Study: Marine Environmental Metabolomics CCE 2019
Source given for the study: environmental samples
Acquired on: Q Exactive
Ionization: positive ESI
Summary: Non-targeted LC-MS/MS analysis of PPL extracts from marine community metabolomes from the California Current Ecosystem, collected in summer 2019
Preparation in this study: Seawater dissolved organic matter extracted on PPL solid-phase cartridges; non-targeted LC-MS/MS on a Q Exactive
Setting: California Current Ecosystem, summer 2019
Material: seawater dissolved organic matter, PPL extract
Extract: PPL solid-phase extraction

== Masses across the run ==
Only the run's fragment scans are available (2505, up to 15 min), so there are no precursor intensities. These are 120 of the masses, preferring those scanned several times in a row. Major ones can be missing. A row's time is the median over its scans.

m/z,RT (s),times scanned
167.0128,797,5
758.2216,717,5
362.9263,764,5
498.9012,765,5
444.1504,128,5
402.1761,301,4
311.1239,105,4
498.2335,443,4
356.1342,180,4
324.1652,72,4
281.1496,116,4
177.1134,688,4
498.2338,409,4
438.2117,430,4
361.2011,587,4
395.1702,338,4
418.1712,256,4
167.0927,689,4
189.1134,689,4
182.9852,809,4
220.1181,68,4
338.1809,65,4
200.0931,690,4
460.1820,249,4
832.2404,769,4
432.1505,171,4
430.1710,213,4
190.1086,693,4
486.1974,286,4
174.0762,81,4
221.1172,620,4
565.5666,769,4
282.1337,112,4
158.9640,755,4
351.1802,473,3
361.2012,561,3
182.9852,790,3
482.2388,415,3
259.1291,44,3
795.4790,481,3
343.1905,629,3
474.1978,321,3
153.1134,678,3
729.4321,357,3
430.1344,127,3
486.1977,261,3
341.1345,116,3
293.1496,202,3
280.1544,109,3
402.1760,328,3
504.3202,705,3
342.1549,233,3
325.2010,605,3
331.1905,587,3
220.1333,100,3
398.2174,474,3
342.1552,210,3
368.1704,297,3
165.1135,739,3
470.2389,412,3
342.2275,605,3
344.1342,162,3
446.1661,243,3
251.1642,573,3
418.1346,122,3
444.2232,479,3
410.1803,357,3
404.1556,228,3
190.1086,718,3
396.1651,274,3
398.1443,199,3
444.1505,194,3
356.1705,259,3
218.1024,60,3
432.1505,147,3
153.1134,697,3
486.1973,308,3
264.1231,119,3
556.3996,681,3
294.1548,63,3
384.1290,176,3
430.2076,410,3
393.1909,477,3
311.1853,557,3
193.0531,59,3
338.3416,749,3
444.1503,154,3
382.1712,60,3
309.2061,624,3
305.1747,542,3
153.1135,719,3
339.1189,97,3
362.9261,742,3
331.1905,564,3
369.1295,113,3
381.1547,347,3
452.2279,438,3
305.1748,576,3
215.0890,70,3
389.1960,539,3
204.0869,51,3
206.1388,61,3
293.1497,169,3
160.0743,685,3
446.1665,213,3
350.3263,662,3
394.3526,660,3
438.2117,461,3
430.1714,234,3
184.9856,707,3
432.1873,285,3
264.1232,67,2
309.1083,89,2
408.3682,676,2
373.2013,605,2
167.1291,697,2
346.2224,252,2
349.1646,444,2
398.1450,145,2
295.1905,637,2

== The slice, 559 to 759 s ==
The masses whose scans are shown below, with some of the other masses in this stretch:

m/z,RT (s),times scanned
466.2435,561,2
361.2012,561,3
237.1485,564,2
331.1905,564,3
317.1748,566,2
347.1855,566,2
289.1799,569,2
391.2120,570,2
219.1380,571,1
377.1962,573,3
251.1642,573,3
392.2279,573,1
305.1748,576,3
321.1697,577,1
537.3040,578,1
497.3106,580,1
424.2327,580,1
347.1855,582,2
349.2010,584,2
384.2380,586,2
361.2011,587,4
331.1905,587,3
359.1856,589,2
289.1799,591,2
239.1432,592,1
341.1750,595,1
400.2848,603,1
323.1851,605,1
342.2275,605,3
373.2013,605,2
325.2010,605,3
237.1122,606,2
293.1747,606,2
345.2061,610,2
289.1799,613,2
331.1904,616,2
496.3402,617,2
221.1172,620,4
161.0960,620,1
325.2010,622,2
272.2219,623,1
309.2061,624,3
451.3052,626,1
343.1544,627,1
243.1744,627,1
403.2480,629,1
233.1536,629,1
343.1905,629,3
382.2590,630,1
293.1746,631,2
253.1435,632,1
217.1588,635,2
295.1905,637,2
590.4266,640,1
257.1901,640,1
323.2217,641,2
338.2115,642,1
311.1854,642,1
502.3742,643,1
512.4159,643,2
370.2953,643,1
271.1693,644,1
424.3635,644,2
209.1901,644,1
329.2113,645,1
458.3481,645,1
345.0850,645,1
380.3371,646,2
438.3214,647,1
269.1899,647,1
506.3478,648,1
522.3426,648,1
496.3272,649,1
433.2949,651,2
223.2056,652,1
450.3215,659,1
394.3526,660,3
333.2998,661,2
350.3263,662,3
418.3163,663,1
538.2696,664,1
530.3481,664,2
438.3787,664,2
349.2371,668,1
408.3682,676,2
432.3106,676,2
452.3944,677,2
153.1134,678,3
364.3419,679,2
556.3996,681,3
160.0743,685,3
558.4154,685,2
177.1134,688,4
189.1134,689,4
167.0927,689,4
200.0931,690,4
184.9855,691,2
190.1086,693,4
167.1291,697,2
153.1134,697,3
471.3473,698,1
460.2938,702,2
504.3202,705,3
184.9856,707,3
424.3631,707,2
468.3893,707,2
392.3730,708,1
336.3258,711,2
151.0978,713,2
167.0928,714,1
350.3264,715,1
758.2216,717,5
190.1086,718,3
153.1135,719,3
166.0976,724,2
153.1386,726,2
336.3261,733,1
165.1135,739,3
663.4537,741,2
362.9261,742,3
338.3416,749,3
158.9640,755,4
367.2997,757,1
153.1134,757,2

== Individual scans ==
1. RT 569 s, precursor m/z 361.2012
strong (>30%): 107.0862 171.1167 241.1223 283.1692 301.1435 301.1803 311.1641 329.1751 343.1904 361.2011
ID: Composition C21H29O5+; not identified further. Confidence 1.00.
Annotated peaks: m/z 107.0862 C8H11+; m/z 171.1167 C13H15+; m/z 241.1223 C16H17O2+; m/z 283.1692 C19H23O2+ (C2H6O3 lost); m/z 301.1435 C18H21O4+ (C3H8O lost); m/z 301.1803 C19H25O3+ (C2H4O2 lost); m/z 311.1641 C20H23O3+; m/z 329.1751 C20H25O4+ (CH4O lost); m/z 343.1904 C21H27O4+ (H2O lost); m/z 361.2011 C21H29O5+ precursor

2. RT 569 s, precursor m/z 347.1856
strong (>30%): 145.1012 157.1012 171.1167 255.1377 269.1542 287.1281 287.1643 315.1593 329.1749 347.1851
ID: Composition C20H27O5+; not identified further. Confidence 1.00.
Annotated peaks: m/z 145.1012 C11H13+; m/z 157.1012 C12H13+; m/z 171.1167 C13H15+; m/z 269.1542 C18H21O2+ (C2H6O3 lost); m/z 287.1281 C17H19O4+ (C3H8O lost); m/z 287.1643 C18H23O3+ (C2H4O2 lost); m/z 315.1593 C19H23O4+ (CH4O lost); m/z 329.1749 C20H25O4+ (H2O lost); m/z 347.1851 C20H27O5+ precursor

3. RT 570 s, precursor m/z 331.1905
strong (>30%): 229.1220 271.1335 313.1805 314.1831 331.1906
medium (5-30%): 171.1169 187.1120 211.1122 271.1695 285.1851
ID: Composition C20H27O4+; not identified further. Confidence 0.99.
Annotated peaks: m/z 171.1169 C13H15+; m/z 187.1120 C13H15O+; m/z 211.1122 C15H15O+; m/z 271.1335 C17H19O3+ (C3H8O lost); m/z 271.1695 C18H23O2+ (C2H4O2 lost); m/z 285.1851 C19H25O2+ (CH2O2 lost); m/z 313.1805 C20H25O3+ (H2O lost); m/z 331.1906 C20H27O4+ precursor

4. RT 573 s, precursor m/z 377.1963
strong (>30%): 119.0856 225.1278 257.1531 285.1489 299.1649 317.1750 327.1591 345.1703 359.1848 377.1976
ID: Likely formula C21H28O6 ([M+H]+, ion C21H29O6+). Confidence 0.87. Class: Prenol lipids.
Annotated peaks: m/z 119.0856 C9H11+; m/z 225.1278 C16H17O+; m/z 285.1489 C18H21O3+ (C3H8O3 lost); m/z 299.1649 C19H23O3+ (C2H6O3 lost); m/z 317.1750 C19H25O4+ (C2H4O2 lost); m/z 327.1591 C20H23O4+; m/z 345.1703 C20H25O5+ (CH4O lost); m/z 377.1976 C21H29O6+ precursor

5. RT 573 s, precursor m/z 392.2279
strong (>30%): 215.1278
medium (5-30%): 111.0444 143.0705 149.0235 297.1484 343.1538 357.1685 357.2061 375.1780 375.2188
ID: Likely formula C18H30O8 ([M+NH4]+, ion C18H34NO8+). Confidence 0.96.
Annotated peaks: m/z 111.0444 C6H7O2+; m/z 143.0705 C7H11O3+; m/z 149.0235 C8H5O3+; m/z 215.1278 C11H19O4+

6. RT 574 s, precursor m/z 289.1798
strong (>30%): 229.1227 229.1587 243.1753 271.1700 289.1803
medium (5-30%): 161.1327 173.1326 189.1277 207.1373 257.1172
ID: Composition C18H25O3+; not identified further. Confidence 1.00.
Annotated peaks: m/z 161.1327 C12H17+; m/z 173.1326 C13H17+; m/z 189.1277 C13H17O+; m/z 229.1227 C15H17O2+ (C3H8O lost); m/z 229.1587 C16H21O+ (C2H4O2 lost); m/z 243.1753 C17H23O+ (CH2O2 lost); m/z 271.1700 C18H23O2+ (H2O lost); m/z 289.1803 C18H25O3+ precursor

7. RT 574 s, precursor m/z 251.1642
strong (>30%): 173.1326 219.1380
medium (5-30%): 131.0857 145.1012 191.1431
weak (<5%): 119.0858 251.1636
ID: Composition C15H23O3+; not identified further. Confidence 1.00.
Annotated peaks: m/z 131.0857 C10H11+; m/z 145.1012 C11H13+; m/z 173.1326 C13H17+ (C2H6O3 lost); m/z 191.1431 C13H19O+ (C2H4O2 lost); m/z 219.1380 C14H19O2+ (CH4O lost); m/z 251.1636 C15H23O3+ precursor

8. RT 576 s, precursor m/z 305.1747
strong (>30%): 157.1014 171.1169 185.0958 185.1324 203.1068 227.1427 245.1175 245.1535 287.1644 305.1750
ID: Composition C18H25O4+; not identified further. Confidence 1.00.
Annotated peaks: m/z 157.1014 C12H13+; m/z 171.1169 C13H15+; m/z 185.0958 C13H13O+; m/z 185.1324 C14H17+; m/z 203.1068 C13H15O2+; m/z 245.1175 C15H17O3+ (C3H8O lost); m/z 245.1535 C16H21O2+ (C2H4O2 lost); m/z 287.1644 C18H23O3+ (H2O lost); m/z 305.1750 C18H25O4+ precursor

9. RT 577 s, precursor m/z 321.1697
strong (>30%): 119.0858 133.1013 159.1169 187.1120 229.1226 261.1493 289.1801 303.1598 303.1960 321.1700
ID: Likely formula C18H24O5 ([M+H]+, ion C18H25O5+). Confidence 0.71.
Annotated peaks: m/z 119.0858 C9H11+; m/z 133.1013 C10H13+; m/z 159.1169 C12H15+; m/z 187.1120 C13H15O+; m/z 229.1226 C15H17O2+ (C3H8O3 lost); m/z 261.1493 C16H21O3+ (C2H4O2 lost); m/z 303.1598 C18H23O4+ (H2O lost); m/z 321.1700 C18H25O5+ precursor

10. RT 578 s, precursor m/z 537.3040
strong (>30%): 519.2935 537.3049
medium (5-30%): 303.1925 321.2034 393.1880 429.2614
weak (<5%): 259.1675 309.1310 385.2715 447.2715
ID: Likely formula C27H46O9 ([M+Na]+, ion C27H46NaO9+). Confidence 0.96.
Annotated peaks: m/z 259.1675 C15H24NaO2+; m/z 309.1310 C14H22NaO6+; m/z 385.2715 C23H38NaO3+; m/z 429.2614 C24H38NaO5+; m/z 447.2715 C24H40NaO6+ (C3H6O3 lost); m/z 519.2935 C27H44NaO8+ (H2O lost); m/z 537.3049 C27H46NaO9+ precursor

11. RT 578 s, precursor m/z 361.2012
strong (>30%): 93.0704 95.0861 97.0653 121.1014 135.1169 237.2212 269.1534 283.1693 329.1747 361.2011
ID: Composition C21H29O5+; not identified further. Confidence 1.00.
Annotated peaks: m/z 93.0704 C7H9+; m/z 95.0861 C7H11+; m/z 97.0653 C6H9O+; m/z 121.1014 C9H13+; m/z 135.1169 C10H15+; m/z 283.1693 C19H23O2+ (C2H6O3 lost); m/z 329.1747 C20H25O4+ (CH4O lost); m/z 361.2011 C21H29O5+ precursor

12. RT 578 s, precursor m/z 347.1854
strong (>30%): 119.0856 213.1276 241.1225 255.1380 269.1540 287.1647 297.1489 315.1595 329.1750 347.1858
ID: Composition C20H27O5+; not identified further. Confidence 1.00.
Annotated peaks: m/z 119.0856 C9H11+; m/z 213.1276 C15H17O+; m/z 241.1225 C16H17O2+; m/z 255.1380 C17H19O2+ (C3H8O3 lost); m/z 269.1540 C18H21O2+ (C2H6O3 lost); m/z 287.1647 C18H23O3+ (C2H4O2 lost); m/z 297.1489 C19H21O3+; m/z 315.1595 C19H23O4+ (CH4O lost); m/z 329.1750 C20H25O4+ (H2O lost); m/z 347.1858 C20H27O5+ precursor

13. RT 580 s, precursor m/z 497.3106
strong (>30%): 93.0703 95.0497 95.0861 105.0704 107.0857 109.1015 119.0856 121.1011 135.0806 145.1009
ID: Composition C27H45O8+; not identified further. Confidence 0.98.
Annotated peaks: m/z 93.0703 C7H9+; m/z 95.0497 C6H7O+; m/z 95.0861 C7H11+; m/z 105.0704 C8H9+; m/z 107.0857 C8H11+; m/z 109.1015 C8H13+; m/z 119.0856 C9H11+; m/z 121.1011 C9H13+; m/z 135.0806 C9H11O+; m/z 145.1009 C11H13+

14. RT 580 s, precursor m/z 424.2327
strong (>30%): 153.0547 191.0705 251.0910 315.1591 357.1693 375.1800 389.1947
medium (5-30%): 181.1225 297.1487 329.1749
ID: Likely formula C22H30O7 ([M+NH4]+, ion C22H34NO7+). Confidence 0.98.
Annotated peaks: m/z 153.0547 C8H9O3+; m/z 181.1225 C11H17O2+; m/z 191.0705 C11H11O3+; m/z 297.1487 C19H21O3+; m/z 315.1591 C19H23O4+; m/z 329.1749 C20H25O4+; m/z 375.1800 C21H27O6+

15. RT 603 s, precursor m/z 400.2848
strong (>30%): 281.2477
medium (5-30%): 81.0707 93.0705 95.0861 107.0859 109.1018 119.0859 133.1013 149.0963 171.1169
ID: Composition C25H38NO3+; not identified further. Confidence 1.00.
Annotated peaks: m/z 81.0707 C6H9+; m/z 93.0705 C7H9+; m/z 95.0861 C7H11+; m/z 107.0859 C8H11+; m/z 109.1018 C8H13+; m/z 119.0859 C9H11+; m/z 133.1013 C10H13+; m/z 149.0963 C10H13O+; m/z 171.1169 C13H15+; m/z 281.2477 C18H33O2+

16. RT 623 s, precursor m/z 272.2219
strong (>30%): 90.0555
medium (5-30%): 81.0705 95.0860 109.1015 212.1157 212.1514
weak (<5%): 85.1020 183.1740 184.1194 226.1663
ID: Level 3: C15H29NO3 | [M+H]+ | CCCCCCCCCCCC(=O)NC(C)C(=O)O or isomer The spectrum does not separate it from N-Dodecanoyl-N-methylglycine.
Annotated peaks: m/z 81.0705 C6H9+; m/z 85.1020 C6H13+; m/z 90.0555 C3H8NO2+; m/z 95.0860 C7H11+; m/z 109.1015 C8H13+; m/z 183.1740 C12H23O+ (C3H7NO2 lost)

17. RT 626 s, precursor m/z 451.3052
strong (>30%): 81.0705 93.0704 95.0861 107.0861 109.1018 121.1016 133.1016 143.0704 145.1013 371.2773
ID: Composition C26H43O6+; not identified further. Confidence 0.98.
Annotated peaks: m/z 81.0705 C6H9+; m/z 93.0704 C7H9+; m/z 95.0861 C7H11+; m/z 107.0861 C8H11+; m/z 109.1018 C8H13+; m/z 121.1016 C9H13+; m/z 133.1016 C10H13+; m/z 143.0704 C7H11O3+; m/z 145.1013 C11H13+

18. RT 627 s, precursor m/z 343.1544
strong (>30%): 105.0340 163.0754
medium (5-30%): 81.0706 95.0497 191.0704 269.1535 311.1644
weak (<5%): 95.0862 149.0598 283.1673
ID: Composition C20H23O5+; not identified further. Confidence 0.91.
Annotated peaks: m/z 81.0706 C6H9+; m/z 95.0497 C6H7O+; m/z 95.0862 C7H11+; m/z 105.0340 C7H5O+; m/z 149.0598 C9H9O2+; m/z 163.0754 C10H11O2+; m/z 191.0704 C11H11O3+; m/z 269.1535 C18H21O2+ (C2H2O3 lost)

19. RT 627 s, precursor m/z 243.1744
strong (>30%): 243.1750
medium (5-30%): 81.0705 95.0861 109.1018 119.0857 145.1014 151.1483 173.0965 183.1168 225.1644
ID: Composition C17H23O+; not identified further. Confidence 1.00.
Annotated peaks: m/z 81.0705 C6H9+; m/z 95.0861 C7H11+; m/z 109.1018 C8H13+; m/z 119.0857 C9H11+; m/z 145.1014 C11H13+ (C6H10O lost); m/z 151.1483 C11H19+ (C6H4O lost); m/z 183.1168 C14H15+ (C3H8O lost); m/z 225.1644 C17H21+ (H2O lost); m/z 243.1750 C17H23O+ precursor

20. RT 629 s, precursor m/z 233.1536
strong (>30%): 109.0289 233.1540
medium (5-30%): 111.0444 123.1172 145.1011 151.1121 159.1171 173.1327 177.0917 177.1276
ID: Composition C15H21O2+; not identified further. Confidence 1.00.
Annotated peaks: m/z 109.0289 C6H5O2+; m/z 111.0444 C6H7O2+; m/z 123.1172 C9H15+; m/z 145.1011 C11H13+ (C4H8O2 lost); m/z 151.1121 C10H15O+ (C5H6O lost); m/z 159.1171 C12H15+ (C3H6O2 lost); m/z 173.1327 C13H17+ (C2H4O2 lost); m/z 177.0917 C11H13O2+ (C4H8 lost); m/z 177.1276 C12H17O+ (C3H4O lost); m/z 233.1540 C15H21O2+ precursor

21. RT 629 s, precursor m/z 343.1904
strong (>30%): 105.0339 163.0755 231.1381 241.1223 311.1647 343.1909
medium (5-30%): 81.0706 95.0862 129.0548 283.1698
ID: Composition C21H27O4+; not identified further. Confidence 0.99.
Annotated peaks: m/z 81.0706 C6H9+; m/z 95.0862 C7H11+; m/z 105.0339 C7H5O+; m/z 129.0548 C6H9O3+; m/z 163.0755 C10H11O2+; m/z 231.1381 C15H19O2+; m/z 241.1223 C16H17O2+; m/z 283.1698 C19H23O2+ (C2H4O2 lost); m/z 311.1647 C20H23O3+ (CH4O lost); m/z 343.1909 C21H27O4+ precursor

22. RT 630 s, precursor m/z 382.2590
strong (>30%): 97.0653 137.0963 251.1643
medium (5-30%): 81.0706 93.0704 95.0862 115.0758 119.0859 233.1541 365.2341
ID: Composition C21H36NO5+; not identified further. Confidence 0.99.
Annotated peaks: m/z 81.0706 C6H9+; m/z 93.0704 C7H9+; m/z 95.0862 C7H11+; m/z 97.0653 C6H9O+; m/z 115.0758 C6H11O2+; m/z 119.0859 C9H11+; m/z 137.0963 C9H13O+; m/z 233.1541 C15H21O2+; m/z 251.1643 C15H23O3+; m/z 365.2341 C21H33O5+ (NH3 lost)

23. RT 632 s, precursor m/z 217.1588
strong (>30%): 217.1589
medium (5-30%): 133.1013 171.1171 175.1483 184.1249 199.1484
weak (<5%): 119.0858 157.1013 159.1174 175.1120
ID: Composition C15H21O+; not identified further. Confidence 1.00.
Annotated peaks: m/z 119.0858 C9H11+ (C6H10O lost); m/z 133.1013 C10H13+ (C5H8O lost); m/z 157.1013 C12H13+ (C3H8O lost); m/z 159.1174 C12H15+ (C3H6O lost); m/z 171.1171 C13H15+ (C2H6O lost); m/z 175.1120 C12H15O+ (C3H6 lost); m/z 175.1483 C13H19+ (C2H2O lost); m/z 184.1249 C14H16+•; m/z 199.1484 C15H19+ (H2O lost); m/z 217.1589 C15H21O+ precursor

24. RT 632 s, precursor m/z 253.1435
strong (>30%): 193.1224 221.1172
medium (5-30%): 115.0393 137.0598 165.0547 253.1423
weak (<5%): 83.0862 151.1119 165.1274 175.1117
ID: Likely formula C14H20O4 ([M+H]+, ion C14H21O4+). Confidence 0.98.
Candidates for C14H20O4 [M+H]+, with the chance of each: COC(=O)CCC(=O)C1=C(C)C(=O)CCC1(C)C (in silico), p=0.09; COC(=O)C1(C)CC2C(=O)CC1(C)C(=O)C2(C)C, p=0.07; something else, p=0.84
Annotated peaks: m/z 83.0862 C6H11+; m/z 115.0393 C5H7O3+; m/z 137.0598 C8H9O2+; m/z 165.0547 C9H9O3+ (C5H12O lost); m/z 193.1224 C12H17O2+ (C2H4O2 lost); m/z 221.1172 C13H17O3+ (CH4O lost); m/z 253.1423 C14H21O4+ precursor

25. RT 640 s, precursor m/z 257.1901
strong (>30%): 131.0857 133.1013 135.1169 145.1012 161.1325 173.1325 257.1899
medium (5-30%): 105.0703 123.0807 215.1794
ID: Composition C18H25O+; not identified further. Confidence 1.00.
Annotated peaks: m/z 105.0703 C8H9+; m/z 123.0807 C8H11O+; m/z 131.0857 C10H11+; m/z 133.1013 C10H13+; m/z 135.1169 C10H15+; m/z 145.1012 C11H13+; m/z 161.1325 C12H17+ (C6H8O lost); m/z 173.1325 C13H17+ (C5H8O lost); m/z 215.1794 C16H23+ (C2H2O lost); m/z 257.1899 C18H25O+ precursor

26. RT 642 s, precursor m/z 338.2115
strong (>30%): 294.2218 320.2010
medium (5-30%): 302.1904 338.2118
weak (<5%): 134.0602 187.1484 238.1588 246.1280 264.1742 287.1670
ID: Composition C22H28NO2+; not identified further. Confidence 1.00.
Annotated peaks: m/z 134.0602 C8H8NO+; m/z 187.1484 C14H19+; m/z 294.2218 C21H28N+ (CO2 lost); m/z 302.1904 C22H24N+ (2 H2O lost); m/z 320.2010 C22H26NO+ (H2O lost); m/z 338.2118 C22H28NO2+ precursor

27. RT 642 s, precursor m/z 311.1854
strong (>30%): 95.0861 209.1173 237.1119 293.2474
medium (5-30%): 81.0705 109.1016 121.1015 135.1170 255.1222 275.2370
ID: Likely formula C17H26O5 ([M+H]+, ion C17H27O5+). Confidence 0.92.
Annotated peaks: m/z 81.0705 C6H9+; m/z 95.0861 C7H11+; m/z 109.1016 C8H13+; m/z 121.1015 C9H13+; m/z 135.1170 C10H15+; m/z 209.1173 C12H17O3+

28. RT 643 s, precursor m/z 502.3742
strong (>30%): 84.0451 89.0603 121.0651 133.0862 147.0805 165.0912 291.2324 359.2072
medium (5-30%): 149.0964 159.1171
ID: Composition C27H52NO7+; not identified further. Confidence 1.00.
Annotated peaks: m/z 121.0651 C8H9O+; m/z 147.0805 C10H11O+; m/z 149.0964 C10H13O+; m/z 159.1171 C12H15+; m/z 165.0912 C10H13O2+; m/z 359.2072 C18H31O7+

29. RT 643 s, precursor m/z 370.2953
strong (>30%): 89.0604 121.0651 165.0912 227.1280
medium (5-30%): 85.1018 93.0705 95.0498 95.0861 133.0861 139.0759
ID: Likely formula C21H36O4 ([M+NH4]+, ion C21H40NO4+). Confidence 0.97.
Candidates for C21H36O4 [M+NH4]+, with the chance of each: CCCCCCC(C)(C)c1ccc(OCCOCCOCCO)cc1, p=0.29; something else, p=0.71
Annotated peaks: m/z 85.1018 C6H13+; m/z 93.0705 C7H9+; m/z 95.0498 C6H7O+; m/z 95.0861 C7H11+; m/z 121.0651 C8H9O+; m/z 139.0759 C8H11O2+; m/z 165.0912 C10H13O2+; m/z 227.1280 C12H19O4+

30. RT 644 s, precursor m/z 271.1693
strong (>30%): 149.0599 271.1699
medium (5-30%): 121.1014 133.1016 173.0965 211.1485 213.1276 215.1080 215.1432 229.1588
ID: Composition C18H23O2+; not identified further. Confidence 1.00.
Annotated peaks: m/z 121.1014 C9H13+; m/z 133.1016 C10H13+; m/z 149.0599 C9H9O2+; m/z 211.1485 C16H19+ (C2H4O2 lost); m/z 213.1276 C15H17O+ (C3H6O lost); m/z 215.1080 C14H15O2+ (C4H8 lost); m/z 215.1432 C15H19O+ (C3H4O lost); m/z 229.1588 C16H21O+ (C2H2O lost); m/z 271.1699 C18H23O2+ precursor

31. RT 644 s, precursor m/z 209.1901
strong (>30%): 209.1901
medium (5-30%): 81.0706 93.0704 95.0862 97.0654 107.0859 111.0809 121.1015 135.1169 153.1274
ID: Composition C14H25O+; not identified further. Confidence 1.00.
Annotated peaks: m/z 81.0706 C6H9+; m/z 93.0704 C7H9+; m/z 95.0862 C7H11+; m/z 97.0654 C6H9O+; m/z 107.0859 C8H11+; m/z 111.0809 C7H11O+ (C7H14 lost); m/z 121.1015 C9H13+ (C5H12O lost); m/z 135.1169 C10H15+ (C4H10O lost); m/z 153.1274 C10H17O+ (C4H8 lost); m/z 209.1901 C14H25O+ precursor

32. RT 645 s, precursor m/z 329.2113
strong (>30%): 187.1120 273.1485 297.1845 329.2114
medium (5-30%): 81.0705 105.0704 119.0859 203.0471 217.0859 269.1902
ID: Composition C21H29O3+; not identified further. Confidence 1.00.
Annotated peaks: m/z 81.0705 C6H9+; m/z 105.0704 C8H9+; m/z 119.0859 C9H11+; m/z 187.1120 C13H15O+; m/z 217.0859 C13H13O3+; m/z 269.1902 C19H25O+ (C2H4O2 lost); m/z 273.1485 C17H21O3+ (C4H8 lost); m/z 329.2114 C21H29O3+ precursor

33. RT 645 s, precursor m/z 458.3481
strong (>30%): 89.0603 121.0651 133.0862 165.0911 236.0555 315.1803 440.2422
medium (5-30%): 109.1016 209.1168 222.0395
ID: Likely formula C25H44O6 ([M+NH4]+, ion C25H48NO6+). Confidence 0.95.
Candidates for C25H44O6 [M+NH4]+, with the chance of each: CCCCCCC(C)(C)c1ccc(OCCOCCOCCOCCOCCO)cc1, p=0.15; CCCCCCCCCc1ccc(OCCOCCOCCOCCOCCO)cc1, p=0.12; something else, p=0.73
Annotated peaks: m/z 109.1016 C8H13+; m/z 121.0651 C8H9O+; m/z 165.0911 C10H13O2+; m/z 315.1803 C16H27O6+

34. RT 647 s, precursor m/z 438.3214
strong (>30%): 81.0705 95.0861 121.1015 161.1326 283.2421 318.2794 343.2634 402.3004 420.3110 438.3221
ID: Composition C25H44NO5+; not identified further. Confidence 0.99.
Annotated peaks: m/z 81.0705 C6H9+; m/z 95.0861 C7H11+; m/z 121.1015 C9H13+; m/z 161.1326 C12H17+; m/z 318.2794 C21H36NO+; m/z 343.2634 C23H35O2+; m/z 402.3004 C25H40NO3+ (2 H2O lost); m/z 420.3110 C25H42NO4+ (H2O lost); m/z 438.3221 C25H44NO5+ precursor

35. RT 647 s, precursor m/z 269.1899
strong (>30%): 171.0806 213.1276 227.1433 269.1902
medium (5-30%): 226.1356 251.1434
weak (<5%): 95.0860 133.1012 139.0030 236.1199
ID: Composition C19H25O+; not identified further. Confidence 1.00.
Annotated peaks: m/z 95.0860 C7H11+; m/z 133.1012 C10H13+; m/z 171.0806 C12H11O+ (C7H14 lost); m/z 213.1276 C15H17O+ (C4H8 lost); m/z 227.1433 C16H19O+ (C3H6 lost); m/z 269.1902 C19H25O+ precursor

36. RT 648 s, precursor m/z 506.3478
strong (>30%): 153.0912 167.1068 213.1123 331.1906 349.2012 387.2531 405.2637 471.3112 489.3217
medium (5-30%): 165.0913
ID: Composition C29H48NO6+; not identified further. Confidence 1.00.
Annotated peaks: m/z 153.0912 C9H13O2+; m/z 165.0913 C10H13O2+; m/z 167.1068 C10H15O2+; m/z 213.1123 C11H17O4+; m/z 331.1906 C20H27O4+; m/z 349.2012 C20H29O5+; m/z 387.2531 C24H35O4+; m/z 405.2637 C24H37O5+; m/z 471.3112 C29H43O5+ (H2O + NH3 lost); m/z 489.3217 C29H45O6+ (NH3 lost)

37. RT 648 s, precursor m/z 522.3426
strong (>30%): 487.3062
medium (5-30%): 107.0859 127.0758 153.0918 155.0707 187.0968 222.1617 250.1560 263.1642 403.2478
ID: Composition C29H48NO7+; not identified further. Confidence 0.91.
Annotated peaks: m/z 107.0859 C8H11+; m/z 127.0758 C7H11O2+; m/z 153.0918 C9H13O2+; m/z 155.0707 C8H11O3+; m/z 187.0968 C9H15O4+; m/z 263.1642 C16H23O3+; m/z 403.2478 C24H35O5+; m/z 487.3062 C29H43O6+ (H2O + NH3 lost)

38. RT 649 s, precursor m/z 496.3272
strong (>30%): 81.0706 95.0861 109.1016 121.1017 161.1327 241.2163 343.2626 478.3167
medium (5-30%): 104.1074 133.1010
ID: Composition C27H46NO7+; not identified further. Confidence 0.91.
Annotated peaks: m/z 81.0706 C6H9+; m/z 95.0861 C7H11+; m/z 104.1074 C5H14NO+; m/z 109.1016 C8H13+; m/z 121.1017 C9H13+; m/z 133.1010 C10H13+; m/z 161.1327 C12H17+; m/z 241.2163 C15H29O2+; m/z 478.3167 C27H44NO6+ (H2O lost)

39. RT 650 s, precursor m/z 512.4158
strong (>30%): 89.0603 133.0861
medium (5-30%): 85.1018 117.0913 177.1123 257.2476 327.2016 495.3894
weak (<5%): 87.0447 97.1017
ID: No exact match. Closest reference: Polidocanol, CCCCCCCCCCCCOCCOCCOCCOCCOCCOCCOCCOCCOCCO ([M+NH4]+ 600.4681), shifted by -88.0524 (-C4H8O2). 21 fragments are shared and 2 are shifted. So [M+NH4]+ of C26H54O8. Treat the relationship as a lead only.
Annotated peaks: m/z 85.1018 C6H13+; m/z 87.0447 C4H7O2+; m/z 89.0603 C4H9O2+; m/z 97.1017 C7H13+; m/z 117.0913 C6H13O2+; m/z 133.0861 C6H13O3+; m/z 177.1123 C8H17O4+; m/z 257.2476 C16H33O2+; m/z 327.2016 C14H31O8+; m/z 495.3894 C26H55O8+ (NH3 lost)

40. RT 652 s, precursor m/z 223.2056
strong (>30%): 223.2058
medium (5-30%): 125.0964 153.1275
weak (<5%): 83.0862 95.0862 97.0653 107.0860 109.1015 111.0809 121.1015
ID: Composition C15H27O+; not identified further. Confidence 1.00.
Annotated peaks: m/z 83.0862 C6H11+; m/z 95.0862 C7H11+; m/z 97.0653 C6H9O+; m/z 107.0860 C8H11+; m/z 109.1015 C8H13+; m/z 111.0809 C7H11O+; m/z 121.1015 C9H13+; m/z 125.0964 C8H13O+ (C7H14 lost); m/z 153.1275 C10H17O+ (C5H10 lost); m/z 223.2058 C15H27O+ precursor

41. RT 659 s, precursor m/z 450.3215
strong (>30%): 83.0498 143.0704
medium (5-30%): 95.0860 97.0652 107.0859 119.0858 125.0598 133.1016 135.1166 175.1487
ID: Likely formula C26H40O5 ([M+NH4]+, ion C26H44NO5+). Confidence 0.99.
Annotated peaks: m/z 83.0498 C5H7O+; m/z 95.0860 C7H11+; m/z 97.0652 C6H9O+; m/z 107.0859 C8H11+; m/z 119.0858 C9H11+; m/z 125.0598 C7H9O2+; m/z 133.1016 C10H13+; m/z 135.1166 C10H15+; m/z 143.0704 C7H11O3+; m/z 175.1487 C13H19+

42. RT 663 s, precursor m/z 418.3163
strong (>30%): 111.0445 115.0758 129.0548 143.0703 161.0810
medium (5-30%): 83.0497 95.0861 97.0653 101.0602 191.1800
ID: Likely formula C22H40O6 ([M+NH4]+, ion C22H44NO6+). Confidence 0.99.
Annotated peaks: m/z 83.0497 C5H7O+; m/z 95.0861 C7H11+; m/z 97.0653 C6H9O+; m/z 101.0602 C5H9O2+; m/z 111.0445 C6H7O2+; m/z 115.0758 C6H11O2+; m/z 129.0548 C6H9O3+; m/z 143.0703 C7H11O3+; m/z 161.0810 C7H13O4+; m/z 191.1800 C14H23+

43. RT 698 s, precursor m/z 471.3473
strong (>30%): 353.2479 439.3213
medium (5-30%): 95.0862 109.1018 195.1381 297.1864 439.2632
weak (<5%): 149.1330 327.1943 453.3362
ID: Composition C30H47O4+; not identified further. Confidence 1.00.
Annotated peaks: m/z 95.0862 C7H11+; m/z 109.1018 C8H13+; m/z 149.1330 C11H17+; m/z 195.1381 C12H19O2+; m/z 297.1864 C20H25O2+; m/z 353.2479 C24H33O2+; m/z 439.3213 C29H43O3+ (CH4O lost); m/z 453.3362 C30H45O3+ (H2O lost)

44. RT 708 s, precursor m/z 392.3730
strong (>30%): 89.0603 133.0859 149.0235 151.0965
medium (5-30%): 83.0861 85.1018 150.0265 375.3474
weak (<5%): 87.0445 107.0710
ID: Likely formula C22H46O4 ([M+NH4]+, ion C22H50NO4+). Confidence 0.91.
Candidates for C22H46O4 [M+NH4]+, with the chance of each: 2-[2-(2-hexadecoxyethoxy)ethoxy]ethanol, CCCCCCCCCCCCCCCCOCCOCCOCCO, p=0.52; 2-[2-[2-(2-hexyldecoxy)ethoxy]ethoxy]ethanol, CCCCCCCCC(CCCCCC)COCCOCCOCCO, p=0.04; CC(C)CCCCCCCCCCCCCOCCOCCOCCO (in silico), p=0.03; something else, p=0.41
Annotated peaks: m/z 83.0861 C6H11+; m/z 85.1018 C6H13+; m/z 107.0710 C4H11O3+; m/z 151.0965 C6H15O4+; m/z 375.3474 C22H47O4+ (NH3 lost)

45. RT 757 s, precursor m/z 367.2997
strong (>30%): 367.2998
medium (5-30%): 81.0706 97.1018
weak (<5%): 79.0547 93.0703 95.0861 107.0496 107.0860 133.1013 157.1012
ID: Composition C26H39O+; not identified further. Confidence 1.00. Class: Steroids and steroid derivatives.
Candidates for C26H38O [M+H]+, with the chance of each: CC(C)C=CC(C)C1CCC2C3C=CC4=CC(=O)CCC4(C)C3CCC12C, p=0.22; CC(C)C=CC(C)C1CCC2C3C(=O)C=C4C=CCCC4(C)C3CCC12C (in silico), p=0.07; something else, p=0.71
Annotated peaks: m/z 79.0547 C6H7+; m/z 81.0706 C6H9+; m/z 93.0703 C7H9+; m/z 95.0861 C7H11+; m/z 97.1018 C7H13+; m/z 107.0496 C7H7O+; m/z 107.0860 C8H11+; m/z 133.1013 C10H13+; m/z 157.1012 C12H13+; m/z 367.2998 C26H39O+ precursor

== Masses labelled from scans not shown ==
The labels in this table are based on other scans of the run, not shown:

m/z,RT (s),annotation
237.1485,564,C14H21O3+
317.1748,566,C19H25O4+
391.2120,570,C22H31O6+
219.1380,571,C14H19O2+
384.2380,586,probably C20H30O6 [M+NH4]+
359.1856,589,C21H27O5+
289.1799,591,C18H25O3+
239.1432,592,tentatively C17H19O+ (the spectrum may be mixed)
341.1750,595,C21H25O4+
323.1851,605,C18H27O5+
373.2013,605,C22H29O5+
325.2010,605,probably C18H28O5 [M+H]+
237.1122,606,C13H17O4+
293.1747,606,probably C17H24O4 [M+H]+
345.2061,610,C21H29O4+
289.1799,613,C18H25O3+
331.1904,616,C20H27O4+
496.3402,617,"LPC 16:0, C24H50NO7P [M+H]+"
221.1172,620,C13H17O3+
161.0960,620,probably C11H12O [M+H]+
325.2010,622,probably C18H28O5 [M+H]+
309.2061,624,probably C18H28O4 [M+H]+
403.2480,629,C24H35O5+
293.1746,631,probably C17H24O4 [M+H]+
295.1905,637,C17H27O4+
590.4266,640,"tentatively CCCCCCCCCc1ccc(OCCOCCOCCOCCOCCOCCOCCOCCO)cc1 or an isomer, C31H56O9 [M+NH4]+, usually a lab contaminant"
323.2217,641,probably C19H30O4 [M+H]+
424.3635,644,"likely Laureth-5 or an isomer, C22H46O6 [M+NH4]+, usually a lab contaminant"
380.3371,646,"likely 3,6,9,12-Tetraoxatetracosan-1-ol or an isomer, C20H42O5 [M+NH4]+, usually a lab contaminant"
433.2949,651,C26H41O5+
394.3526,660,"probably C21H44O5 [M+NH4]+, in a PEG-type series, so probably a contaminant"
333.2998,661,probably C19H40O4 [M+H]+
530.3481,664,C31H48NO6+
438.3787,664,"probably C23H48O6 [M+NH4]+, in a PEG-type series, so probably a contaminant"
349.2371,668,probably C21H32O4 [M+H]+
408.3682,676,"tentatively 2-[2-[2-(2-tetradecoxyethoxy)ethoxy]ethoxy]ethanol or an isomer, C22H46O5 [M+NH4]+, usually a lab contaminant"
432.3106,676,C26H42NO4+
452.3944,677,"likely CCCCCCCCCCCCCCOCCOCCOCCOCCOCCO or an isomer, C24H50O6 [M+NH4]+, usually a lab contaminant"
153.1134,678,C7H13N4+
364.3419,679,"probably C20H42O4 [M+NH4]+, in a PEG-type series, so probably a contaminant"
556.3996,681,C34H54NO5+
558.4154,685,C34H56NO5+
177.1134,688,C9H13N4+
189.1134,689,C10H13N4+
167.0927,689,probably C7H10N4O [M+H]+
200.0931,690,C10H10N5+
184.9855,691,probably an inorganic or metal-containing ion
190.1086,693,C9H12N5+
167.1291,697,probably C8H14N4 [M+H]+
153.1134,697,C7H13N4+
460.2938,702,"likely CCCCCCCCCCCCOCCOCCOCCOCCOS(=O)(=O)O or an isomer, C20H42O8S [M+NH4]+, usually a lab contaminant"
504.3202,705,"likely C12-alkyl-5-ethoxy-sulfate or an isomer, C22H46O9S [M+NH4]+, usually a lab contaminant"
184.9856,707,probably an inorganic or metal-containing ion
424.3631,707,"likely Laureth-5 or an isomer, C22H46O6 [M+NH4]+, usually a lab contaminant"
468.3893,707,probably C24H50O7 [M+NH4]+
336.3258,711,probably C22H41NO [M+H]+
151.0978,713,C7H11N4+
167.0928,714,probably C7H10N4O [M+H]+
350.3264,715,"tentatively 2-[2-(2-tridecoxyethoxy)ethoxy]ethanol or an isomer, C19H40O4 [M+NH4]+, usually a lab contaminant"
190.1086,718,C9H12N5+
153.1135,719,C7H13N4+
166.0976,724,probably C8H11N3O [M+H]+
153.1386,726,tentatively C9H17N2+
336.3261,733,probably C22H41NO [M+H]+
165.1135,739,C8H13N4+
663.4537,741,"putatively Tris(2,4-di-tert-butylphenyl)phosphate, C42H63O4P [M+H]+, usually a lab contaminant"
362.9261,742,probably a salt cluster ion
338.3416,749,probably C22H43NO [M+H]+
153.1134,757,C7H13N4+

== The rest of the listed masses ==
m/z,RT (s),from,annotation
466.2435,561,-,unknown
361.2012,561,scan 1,C21H29O5+
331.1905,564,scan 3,C20H27O4+
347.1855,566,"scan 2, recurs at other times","C20H27O5+ (perhaps background, or a peak's tail)"
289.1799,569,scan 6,C18H25O3+
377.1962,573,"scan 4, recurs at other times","probably C21H28O6 [M+H]+ (perhaps background, or a peak's tail)"
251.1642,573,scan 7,C15H23O3+
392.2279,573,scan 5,probably C18H30O8 [M+NH4]+
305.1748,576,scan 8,C18H25O4+
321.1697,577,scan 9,probably C18H24O5 [M+H]+
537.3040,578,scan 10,probably C27H46O9 [M+Na]+
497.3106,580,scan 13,C27H45O8+
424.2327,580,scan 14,probably C22H30O7 [M+NH4]+
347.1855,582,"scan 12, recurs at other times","C20H27O5+ (perhaps background, or a peak's tail)"
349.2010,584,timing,probably [M+H-H2O]+ of the molecule that gives 384.2380 (C20H30O6)
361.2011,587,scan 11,C21H29O5+
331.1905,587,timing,probably [M+H-2H2O]+ of the molecule that gives 384.2380 (C20H30O6)
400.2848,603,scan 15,C25H38NO3+
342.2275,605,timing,probably [M+NH4]+ of the molecule that gives 325.2010 (C18H28O5)
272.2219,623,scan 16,"tentatively CCCCCCCCCCCC(=O)NC(C)C(=O)O or an isomer, C15H29NO3 [M+H]+"
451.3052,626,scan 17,C26H43O6+
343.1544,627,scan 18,C20H23O5+
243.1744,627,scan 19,C17H23O+
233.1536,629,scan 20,C15H21O2+
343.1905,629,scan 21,C21H27O4+
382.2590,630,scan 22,C21H36NO5+
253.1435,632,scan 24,probably C14H20O4 [M+H]+
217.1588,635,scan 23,C15H21O+
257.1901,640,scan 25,C18H25O+
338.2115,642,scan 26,C22H28NO2+
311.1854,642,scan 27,probably C17H26O5 [M+H]+
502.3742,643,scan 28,"C27H52NO7+, in a PEG-type series, so probably a contaminant"
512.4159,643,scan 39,"probably C26H54O8 [M+NH4]+, in a PEG-type series, so probably a contaminant"
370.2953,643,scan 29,"probably C21H36O4 [M+NH4]+, in a PEG-type series, so probably a contaminant"
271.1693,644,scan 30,C18H23O2+
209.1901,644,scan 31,C14H25O+
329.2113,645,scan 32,C21H29O3+
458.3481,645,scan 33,"probably C25H44O6 [M+NH4]+, in a PEG-type series, so probably a contaminant"
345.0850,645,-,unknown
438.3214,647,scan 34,C25H44NO5+
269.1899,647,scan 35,C19H25O+
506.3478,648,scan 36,C29H48NO6+
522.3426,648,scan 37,C29H48NO7+
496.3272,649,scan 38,C27H46NO7+
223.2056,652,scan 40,C15H27O+
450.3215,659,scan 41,probably C26H40O5 [M+NH4]+
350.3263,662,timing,probably [M+NH4]+ of the molecule that gives 333.2998 (C19H40O4)
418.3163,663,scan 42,probably C22H40O6 [M+NH4]+
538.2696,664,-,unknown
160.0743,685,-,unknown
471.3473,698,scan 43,C30H47O4+
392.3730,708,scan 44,probably C22H46O4 [M+NH4]+
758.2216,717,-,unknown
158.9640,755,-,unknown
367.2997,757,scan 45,C26H39O+

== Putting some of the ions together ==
- At 586 s, 3 masses probably come from one molecule, C20H30O6: 384.2380 [M+NH4]+, 349.2010 [M+H-H2O]+ and 331.1905 [M+H-2H2O]+.
- At 605 s, 2 masses probably come from one molecule, C18H28O5: 325.2010 [M+H]+ and 342.2275 [M+NH4]+.
- At 661 s, 2 masses probably come from one molecule, C19H40O4: 333.2998 [M+H]+ and 350.3263 [M+NH4]+.